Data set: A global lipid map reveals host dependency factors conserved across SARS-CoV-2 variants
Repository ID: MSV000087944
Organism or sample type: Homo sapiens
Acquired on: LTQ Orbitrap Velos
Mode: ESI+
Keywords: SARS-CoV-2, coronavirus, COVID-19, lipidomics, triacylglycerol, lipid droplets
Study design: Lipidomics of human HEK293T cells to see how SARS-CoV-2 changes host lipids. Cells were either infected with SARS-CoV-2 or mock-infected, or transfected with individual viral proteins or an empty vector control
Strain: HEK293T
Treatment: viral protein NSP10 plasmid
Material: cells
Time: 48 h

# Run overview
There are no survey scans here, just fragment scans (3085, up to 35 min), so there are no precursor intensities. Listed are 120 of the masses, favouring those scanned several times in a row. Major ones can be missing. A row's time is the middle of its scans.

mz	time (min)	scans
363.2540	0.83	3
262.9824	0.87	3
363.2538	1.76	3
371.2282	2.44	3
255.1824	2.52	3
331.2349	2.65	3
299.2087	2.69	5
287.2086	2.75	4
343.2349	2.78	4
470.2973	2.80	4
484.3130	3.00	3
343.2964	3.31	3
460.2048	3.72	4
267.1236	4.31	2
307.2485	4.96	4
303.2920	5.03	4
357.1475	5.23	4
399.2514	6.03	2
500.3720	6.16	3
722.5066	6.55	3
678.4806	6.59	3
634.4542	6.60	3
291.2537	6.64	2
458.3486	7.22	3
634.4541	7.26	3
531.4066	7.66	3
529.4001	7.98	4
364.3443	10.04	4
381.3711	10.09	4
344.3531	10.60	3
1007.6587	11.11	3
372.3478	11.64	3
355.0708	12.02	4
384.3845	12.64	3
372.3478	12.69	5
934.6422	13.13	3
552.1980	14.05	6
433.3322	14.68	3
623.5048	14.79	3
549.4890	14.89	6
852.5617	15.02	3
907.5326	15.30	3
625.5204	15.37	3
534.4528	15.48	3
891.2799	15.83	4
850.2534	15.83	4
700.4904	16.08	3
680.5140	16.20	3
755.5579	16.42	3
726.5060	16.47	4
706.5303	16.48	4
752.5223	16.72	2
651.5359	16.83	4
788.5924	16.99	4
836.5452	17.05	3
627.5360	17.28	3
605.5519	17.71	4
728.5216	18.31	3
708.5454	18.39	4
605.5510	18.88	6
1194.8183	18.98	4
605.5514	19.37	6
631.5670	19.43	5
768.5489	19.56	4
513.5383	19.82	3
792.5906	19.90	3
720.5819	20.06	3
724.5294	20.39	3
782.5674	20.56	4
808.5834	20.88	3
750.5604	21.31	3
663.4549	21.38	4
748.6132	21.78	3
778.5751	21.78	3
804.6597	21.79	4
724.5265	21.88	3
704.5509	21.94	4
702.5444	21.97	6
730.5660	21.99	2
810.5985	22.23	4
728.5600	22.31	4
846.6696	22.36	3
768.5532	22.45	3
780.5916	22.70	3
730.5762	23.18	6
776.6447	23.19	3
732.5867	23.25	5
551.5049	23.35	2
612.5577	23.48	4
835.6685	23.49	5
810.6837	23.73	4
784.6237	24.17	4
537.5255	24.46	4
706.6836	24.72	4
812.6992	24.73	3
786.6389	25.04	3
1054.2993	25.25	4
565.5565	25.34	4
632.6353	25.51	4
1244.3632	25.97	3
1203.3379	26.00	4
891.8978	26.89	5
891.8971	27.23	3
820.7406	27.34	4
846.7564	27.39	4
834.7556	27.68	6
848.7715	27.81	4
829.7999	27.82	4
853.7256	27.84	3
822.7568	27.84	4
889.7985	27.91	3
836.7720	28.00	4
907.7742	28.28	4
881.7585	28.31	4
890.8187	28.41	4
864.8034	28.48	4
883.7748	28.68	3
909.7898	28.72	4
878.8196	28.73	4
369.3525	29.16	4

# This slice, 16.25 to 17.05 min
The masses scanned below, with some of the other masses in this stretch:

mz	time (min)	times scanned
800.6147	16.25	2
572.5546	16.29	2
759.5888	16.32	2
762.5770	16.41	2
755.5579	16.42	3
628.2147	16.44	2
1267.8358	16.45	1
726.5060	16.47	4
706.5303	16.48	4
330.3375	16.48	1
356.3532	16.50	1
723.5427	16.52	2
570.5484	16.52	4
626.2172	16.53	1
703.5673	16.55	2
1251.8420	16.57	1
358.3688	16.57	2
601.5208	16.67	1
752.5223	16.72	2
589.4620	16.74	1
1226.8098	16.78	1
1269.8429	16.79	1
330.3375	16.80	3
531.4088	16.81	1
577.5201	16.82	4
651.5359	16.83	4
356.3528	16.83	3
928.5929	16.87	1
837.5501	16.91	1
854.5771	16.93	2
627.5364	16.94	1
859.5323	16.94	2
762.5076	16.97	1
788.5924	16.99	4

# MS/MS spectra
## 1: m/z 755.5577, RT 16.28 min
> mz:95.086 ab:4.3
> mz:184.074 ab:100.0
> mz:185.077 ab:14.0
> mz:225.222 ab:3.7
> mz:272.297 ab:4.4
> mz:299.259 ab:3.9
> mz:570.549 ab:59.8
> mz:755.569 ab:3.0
Ranked ion formulas (unconfirmed): C45H75N2O7+, score 0.22. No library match.

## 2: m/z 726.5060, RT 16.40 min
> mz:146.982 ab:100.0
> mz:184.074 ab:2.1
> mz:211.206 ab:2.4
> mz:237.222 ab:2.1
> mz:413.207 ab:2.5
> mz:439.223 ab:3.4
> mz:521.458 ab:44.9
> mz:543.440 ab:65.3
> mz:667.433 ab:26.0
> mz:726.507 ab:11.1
Likely formula C38H74NO8P ([M+Na]+, ion C38H74NNaO8P+). Estimated probability 0.87. Class: Glycerophospholipids.
Peaks:
146.982 C2H5NaO4P+
521.458 C33H61O4+
667.433 C35H65NaO8P+
726.507 C38H74NNaO8P+ (precursor)

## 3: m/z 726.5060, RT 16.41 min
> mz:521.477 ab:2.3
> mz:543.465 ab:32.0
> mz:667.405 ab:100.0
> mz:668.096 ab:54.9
Tentative composition C38H74NNaO8P+. A better scan would help confirm this. Some main peaks are unassigned, so the spectrum may be mixed.

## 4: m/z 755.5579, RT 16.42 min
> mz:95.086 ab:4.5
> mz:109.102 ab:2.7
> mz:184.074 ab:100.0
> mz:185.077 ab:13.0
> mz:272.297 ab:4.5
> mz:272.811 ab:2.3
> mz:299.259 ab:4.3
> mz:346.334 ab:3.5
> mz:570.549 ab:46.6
Ranked ion formulas (unconfirmed): C45H75N2O7+, score 0.15. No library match.

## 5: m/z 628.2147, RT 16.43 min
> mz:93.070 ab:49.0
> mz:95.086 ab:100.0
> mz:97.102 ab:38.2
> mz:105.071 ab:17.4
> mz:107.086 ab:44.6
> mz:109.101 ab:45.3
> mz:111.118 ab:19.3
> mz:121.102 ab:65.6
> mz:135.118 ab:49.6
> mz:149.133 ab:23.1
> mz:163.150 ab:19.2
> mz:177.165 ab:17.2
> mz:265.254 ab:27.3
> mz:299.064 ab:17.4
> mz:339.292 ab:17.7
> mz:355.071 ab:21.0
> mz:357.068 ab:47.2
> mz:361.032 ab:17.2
By mass alone: 135.118 C10H15+, 121.102 C9H13+, 109.101 C8H13+, 107.086 C8H11+, 105.071 C8H9+, 97.102 C7H13+, 95.086 C7H11+, 93.070 C7H9+. No formula scored well. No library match.

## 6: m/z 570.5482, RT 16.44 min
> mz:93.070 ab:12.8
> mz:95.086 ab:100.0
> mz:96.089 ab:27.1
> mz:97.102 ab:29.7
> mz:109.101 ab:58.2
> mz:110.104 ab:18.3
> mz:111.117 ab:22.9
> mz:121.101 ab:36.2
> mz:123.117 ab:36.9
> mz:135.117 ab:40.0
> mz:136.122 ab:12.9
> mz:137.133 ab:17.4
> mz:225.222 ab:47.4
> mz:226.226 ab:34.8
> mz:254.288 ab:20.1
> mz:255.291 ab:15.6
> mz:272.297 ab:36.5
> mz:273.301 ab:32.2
Tentative composition C35H72NO4+. A better scan would help confirm this. Estimated probability 0.64.
Peaks:
93.070 C7H9+
95.086 C7H11+
97.102 C7H13+
109.101 C8H13+
111.117 C8H15+
121.101 C9H13+
123.117 C9H15+
135.117 C10H15+
137.133 C10H17+
225.222 C15H29O+

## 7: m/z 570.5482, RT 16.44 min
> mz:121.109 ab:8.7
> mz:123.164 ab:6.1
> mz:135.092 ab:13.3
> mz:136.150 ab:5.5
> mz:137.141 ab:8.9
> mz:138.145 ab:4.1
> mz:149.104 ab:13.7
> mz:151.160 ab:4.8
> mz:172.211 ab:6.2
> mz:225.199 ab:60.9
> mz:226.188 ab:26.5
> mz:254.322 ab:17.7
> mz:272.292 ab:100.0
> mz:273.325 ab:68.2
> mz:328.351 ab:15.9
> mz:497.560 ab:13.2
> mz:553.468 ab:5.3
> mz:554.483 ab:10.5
Tentative composition C35H72NO4+. A better scan would help confirm this. Some main peaks are unassigned, so the spectrum may be mixed.

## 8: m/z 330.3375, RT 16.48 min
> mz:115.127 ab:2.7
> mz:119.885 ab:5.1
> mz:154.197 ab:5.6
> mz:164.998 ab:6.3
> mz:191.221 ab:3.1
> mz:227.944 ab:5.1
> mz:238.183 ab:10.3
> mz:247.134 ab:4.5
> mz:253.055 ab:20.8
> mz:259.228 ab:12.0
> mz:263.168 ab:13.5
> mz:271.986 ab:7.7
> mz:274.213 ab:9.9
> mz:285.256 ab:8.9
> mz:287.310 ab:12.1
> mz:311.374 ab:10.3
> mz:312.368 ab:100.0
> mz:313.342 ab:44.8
Tentative composition C20H44NO2+. Some main peaks are unassigned, so the spectrum may be mixed.

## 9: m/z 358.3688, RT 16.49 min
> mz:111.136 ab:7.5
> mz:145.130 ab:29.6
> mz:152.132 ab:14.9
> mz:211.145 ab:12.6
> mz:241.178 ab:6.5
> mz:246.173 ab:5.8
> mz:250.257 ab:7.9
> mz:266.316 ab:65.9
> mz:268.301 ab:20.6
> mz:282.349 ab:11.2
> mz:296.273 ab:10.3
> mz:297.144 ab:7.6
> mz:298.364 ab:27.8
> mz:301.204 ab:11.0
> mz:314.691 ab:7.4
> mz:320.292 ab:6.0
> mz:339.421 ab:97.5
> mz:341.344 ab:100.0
Composition C22H48NO2+; not identified further.

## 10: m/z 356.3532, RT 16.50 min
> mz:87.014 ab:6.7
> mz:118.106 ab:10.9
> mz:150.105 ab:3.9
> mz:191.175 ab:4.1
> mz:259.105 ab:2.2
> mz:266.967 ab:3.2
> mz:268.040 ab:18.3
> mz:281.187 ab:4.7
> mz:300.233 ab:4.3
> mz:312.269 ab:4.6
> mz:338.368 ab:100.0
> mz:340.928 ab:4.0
Tentative composition C22H46NO2+. Some main peaks are unassigned, so the spectrum may be mixed.

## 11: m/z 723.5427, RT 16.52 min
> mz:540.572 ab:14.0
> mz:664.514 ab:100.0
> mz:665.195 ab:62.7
Composition C39H77N2NaO6P+; not identified further. A better scan would help confirm this.

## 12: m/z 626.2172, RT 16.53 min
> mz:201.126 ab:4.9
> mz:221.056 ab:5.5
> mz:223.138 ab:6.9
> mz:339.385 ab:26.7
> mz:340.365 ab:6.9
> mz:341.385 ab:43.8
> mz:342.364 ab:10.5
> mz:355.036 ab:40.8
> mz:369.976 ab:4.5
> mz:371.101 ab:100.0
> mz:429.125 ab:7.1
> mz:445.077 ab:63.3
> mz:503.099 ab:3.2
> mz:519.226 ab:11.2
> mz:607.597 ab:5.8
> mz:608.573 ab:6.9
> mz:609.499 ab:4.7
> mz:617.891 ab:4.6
Likely siloxane background ion. A better scan would help confirm this. Estimated probability 0.93.

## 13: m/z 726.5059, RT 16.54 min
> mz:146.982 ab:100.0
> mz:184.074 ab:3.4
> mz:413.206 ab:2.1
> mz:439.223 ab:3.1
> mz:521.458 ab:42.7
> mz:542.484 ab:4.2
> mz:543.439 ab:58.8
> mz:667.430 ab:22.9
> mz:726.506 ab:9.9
Likely formula C38H74NO8P ([M+Na]+, ion C38H74NNaO8P+). Estimated probability 0.87. Class: Glycerophospholipids.
Peaks:
146.982 C2H5NaO4P+
521.458 C33H61O4+
543.439 C33H60NaO4+
667.430 C35H65NaO8P+
726.506 C38H74NNaO8P+ (precursor)

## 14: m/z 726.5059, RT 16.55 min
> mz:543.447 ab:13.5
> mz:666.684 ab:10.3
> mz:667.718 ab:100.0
Tentative composition C38H74NNaO8P+. A better scan would help confirm this. Some main peaks are unassigned, so the spectrum may be mixed.

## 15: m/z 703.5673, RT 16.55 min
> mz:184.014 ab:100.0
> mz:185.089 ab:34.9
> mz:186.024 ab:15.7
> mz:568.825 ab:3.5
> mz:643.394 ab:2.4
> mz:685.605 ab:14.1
Tentative composition C47H75O4+. A better scan would help confirm this.

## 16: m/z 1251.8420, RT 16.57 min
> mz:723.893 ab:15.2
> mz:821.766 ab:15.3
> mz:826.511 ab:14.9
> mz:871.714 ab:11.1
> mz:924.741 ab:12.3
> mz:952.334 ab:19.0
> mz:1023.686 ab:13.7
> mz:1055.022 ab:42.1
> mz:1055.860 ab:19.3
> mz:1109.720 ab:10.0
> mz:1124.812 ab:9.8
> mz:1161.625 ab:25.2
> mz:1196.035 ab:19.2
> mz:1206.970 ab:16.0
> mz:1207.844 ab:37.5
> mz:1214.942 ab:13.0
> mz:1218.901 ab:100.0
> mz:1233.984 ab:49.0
Tentative composition C63H112N12NaO12+. Another ion of the same compound would help confirm this. Some main peaks are unassigned, so the spectrum may be mixed.

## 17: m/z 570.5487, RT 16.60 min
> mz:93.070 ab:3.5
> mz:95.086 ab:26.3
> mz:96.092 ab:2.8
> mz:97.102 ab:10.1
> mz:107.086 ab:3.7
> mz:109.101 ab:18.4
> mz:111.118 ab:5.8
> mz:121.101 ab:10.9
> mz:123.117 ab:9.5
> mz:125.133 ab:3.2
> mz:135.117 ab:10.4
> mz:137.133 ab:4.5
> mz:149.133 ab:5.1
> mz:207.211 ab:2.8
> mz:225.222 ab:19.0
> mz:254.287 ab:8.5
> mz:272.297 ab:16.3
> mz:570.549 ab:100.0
Tentative composition C35H72NO4+. A better scan would help confirm this. Estimated probability 0.71.
Peaks:
93.070 C7H9+
95.086 C7H11+
97.102 C7H13+
107.086 C8H11+
109.101 C8H13+
111.118 C8H15+
121.101 C9H13+
123.117 C9H15+
125.133 C9H17+
135.117 C10H15+
137.133 C10H17+
149.133 C11H17+
207.211 C15H27+
225.222 C15H29O+
570.549 C35H72NO4+ (precursor)

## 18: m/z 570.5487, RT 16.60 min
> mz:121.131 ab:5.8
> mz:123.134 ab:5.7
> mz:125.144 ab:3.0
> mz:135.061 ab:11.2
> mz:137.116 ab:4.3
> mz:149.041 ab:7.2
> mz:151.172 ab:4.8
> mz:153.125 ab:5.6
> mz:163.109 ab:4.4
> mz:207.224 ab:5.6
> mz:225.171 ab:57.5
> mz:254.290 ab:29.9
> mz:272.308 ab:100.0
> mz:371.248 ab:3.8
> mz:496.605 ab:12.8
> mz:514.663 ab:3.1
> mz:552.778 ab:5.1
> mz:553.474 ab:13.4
Tentative composition C35H72NO4+. A better scan would help confirm this. Some main peaks are unassigned, so the spectrum may be mixed.

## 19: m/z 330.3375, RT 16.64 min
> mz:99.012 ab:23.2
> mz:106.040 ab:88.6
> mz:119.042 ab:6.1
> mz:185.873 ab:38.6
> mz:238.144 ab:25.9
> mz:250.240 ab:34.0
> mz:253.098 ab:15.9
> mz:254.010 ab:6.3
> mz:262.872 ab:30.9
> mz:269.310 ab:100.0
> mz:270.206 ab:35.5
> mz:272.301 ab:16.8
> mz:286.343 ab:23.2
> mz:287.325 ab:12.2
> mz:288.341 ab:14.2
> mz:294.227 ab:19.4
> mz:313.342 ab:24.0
Tentative composition C20H44NO2+. Some main peaks are unassigned, so the spectrum may be mixed.

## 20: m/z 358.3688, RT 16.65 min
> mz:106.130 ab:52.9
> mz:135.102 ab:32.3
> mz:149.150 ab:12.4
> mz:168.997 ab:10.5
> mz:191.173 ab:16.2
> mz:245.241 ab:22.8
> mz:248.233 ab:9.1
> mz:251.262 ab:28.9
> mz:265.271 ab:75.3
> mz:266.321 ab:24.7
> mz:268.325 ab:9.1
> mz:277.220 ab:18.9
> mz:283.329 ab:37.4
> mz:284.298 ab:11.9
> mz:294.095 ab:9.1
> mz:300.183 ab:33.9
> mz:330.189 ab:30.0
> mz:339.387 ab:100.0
Tentative composition C22H48NO2+.

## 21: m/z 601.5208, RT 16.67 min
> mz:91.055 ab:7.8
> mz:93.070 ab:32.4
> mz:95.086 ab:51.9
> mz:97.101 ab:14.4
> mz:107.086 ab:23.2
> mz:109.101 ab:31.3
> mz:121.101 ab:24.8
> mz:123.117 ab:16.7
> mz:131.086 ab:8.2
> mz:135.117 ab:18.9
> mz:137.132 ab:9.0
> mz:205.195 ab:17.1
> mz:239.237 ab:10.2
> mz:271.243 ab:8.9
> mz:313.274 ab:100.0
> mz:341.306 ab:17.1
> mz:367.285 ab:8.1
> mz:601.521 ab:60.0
Tentative composition C39H69O4+.
Peaks:
91.055 C7H7+
93.070 C7H9+
95.086 C7H11+
97.101 C7H13+
107.086 C8H11+
109.101 C8H13+
121.101 C9H13+
123.117 C9H15+
131.086 C10H11+
135.117 C10H15+
137.132 C10H17+
205.195 C15H25+
239.237 C16H31O+
271.243 C20H31+
313.274 C19H37O3+
341.306 C21H41O3+
367.285 C22H39O4+
601.521 C39H69O4+ (precursor)

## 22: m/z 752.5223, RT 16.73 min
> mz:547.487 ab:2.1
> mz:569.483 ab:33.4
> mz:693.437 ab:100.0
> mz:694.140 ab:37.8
Tentative composition C40H76NNaO8P+.

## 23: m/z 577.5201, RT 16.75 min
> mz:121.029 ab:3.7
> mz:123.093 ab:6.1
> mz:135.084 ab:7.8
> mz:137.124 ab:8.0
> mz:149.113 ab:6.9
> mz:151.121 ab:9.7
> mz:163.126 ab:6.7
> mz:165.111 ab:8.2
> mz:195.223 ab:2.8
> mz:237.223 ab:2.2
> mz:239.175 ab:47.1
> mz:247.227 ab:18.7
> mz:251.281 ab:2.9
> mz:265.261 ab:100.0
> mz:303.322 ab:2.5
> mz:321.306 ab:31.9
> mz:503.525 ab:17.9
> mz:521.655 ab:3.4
Composition C37H69O4+; not identified further. A better scan would help confirm this. Some main peaks are unassigned, so the spectrum may be mixed.

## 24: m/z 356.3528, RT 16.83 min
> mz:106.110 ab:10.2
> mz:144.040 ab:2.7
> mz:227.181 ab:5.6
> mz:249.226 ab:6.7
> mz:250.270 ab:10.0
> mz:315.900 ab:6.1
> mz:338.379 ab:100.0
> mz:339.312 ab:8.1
Tentative composition C22H46NO2+. Some main peaks are unassigned, so the spectrum may be mixed.

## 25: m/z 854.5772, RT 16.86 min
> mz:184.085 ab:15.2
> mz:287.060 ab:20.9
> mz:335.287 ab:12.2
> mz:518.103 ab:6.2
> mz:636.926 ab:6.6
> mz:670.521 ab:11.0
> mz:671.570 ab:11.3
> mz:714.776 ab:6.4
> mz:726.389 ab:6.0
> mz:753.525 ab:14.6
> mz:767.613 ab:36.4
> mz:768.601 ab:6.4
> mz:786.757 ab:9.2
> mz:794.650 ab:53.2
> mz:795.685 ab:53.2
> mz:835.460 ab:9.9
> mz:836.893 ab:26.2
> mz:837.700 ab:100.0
Tentative composition C43H85NO13P+. A better scan would help confirm this.

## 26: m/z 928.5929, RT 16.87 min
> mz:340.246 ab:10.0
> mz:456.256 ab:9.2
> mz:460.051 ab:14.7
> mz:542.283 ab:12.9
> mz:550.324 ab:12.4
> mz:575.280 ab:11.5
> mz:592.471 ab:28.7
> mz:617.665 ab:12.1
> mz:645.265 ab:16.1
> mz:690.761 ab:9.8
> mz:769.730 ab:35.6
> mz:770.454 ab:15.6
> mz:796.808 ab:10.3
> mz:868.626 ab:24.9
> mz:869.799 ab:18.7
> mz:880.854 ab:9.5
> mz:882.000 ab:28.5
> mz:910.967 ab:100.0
Tentative composition C49H87NO13P+.

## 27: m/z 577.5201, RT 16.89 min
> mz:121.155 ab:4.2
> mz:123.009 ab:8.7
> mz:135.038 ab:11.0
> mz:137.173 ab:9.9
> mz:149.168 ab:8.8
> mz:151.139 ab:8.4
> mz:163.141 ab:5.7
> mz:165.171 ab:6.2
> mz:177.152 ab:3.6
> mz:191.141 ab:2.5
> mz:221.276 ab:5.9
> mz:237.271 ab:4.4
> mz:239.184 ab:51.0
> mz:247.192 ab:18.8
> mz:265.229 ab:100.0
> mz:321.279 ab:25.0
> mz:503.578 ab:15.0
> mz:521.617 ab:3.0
Tentative composition C37H69O4+. Some main peaks are unassigned, so the spectrum may be mixed.

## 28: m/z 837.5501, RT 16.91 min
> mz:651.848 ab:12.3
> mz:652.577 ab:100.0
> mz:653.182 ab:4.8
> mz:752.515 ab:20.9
Tentative composition C43H82O13P+. Another ion of the same compound would help confirm this.

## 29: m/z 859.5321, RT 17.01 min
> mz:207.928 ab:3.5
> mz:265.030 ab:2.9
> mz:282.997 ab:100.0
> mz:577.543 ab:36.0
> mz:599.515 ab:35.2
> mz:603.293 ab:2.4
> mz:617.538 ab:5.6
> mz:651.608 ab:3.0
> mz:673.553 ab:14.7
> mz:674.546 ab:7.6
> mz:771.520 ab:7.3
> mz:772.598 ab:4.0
Tentative composition C43H81NaO13P+. A better scan would help confirm this.

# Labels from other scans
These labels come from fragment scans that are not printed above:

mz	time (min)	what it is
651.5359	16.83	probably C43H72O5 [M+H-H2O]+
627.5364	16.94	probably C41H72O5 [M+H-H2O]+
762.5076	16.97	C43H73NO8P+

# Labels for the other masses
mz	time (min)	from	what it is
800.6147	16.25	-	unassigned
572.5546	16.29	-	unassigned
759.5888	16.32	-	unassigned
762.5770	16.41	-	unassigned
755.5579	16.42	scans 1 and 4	unassigned
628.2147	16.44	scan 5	unassigned
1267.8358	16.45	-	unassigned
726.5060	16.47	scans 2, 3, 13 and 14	probably C38H74NO8P [M+Na]+
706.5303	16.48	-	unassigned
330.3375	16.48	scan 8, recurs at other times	tentatively C20H44NO2+ (the spectrum may be mixed) (perhaps background, or a peak's tail)
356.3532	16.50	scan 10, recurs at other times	tentatively C22H46NO2+ (the spectrum may be mixed) (perhaps background, or a peak's tail)
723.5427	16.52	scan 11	probably C39H77N2NaO6P+
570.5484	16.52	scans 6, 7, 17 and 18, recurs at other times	tentatively C35H72NO4+ (perhaps background, or a peak's tail)
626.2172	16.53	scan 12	probably a siloxane background ion
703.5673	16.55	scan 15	tentatively C47H75O4+
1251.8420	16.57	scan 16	tentatively C63H112N12NaO12+ (the spectrum may be mixed)
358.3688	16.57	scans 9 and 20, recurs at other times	probably C22H48NO2+ (perhaps background, or a peak's tail)
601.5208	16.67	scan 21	tentatively C39H69O4+
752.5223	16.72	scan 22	tentatively C40H76NNaO8P+
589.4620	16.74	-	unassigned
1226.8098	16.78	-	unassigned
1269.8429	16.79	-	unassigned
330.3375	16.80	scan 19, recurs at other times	tentatively C20H44NO2+ (the spectrum may be mixed) (perhaps background, or a peak's tail)
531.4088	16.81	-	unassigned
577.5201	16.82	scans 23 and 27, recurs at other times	probably C37H69O4+ (the spectrum may be mixed) (perhaps background, or a peak's tail)
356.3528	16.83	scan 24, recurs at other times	tentatively C22H46NO2+ (the spectrum may be mixed) (perhaps background, or a peak's tail)
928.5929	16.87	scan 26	tentatively C49H87NO13P+
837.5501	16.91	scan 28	tentatively C43H82O13P+
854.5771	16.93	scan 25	tentatively C43H85NO13P+
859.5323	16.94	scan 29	tentatively C43H81NaO13P+
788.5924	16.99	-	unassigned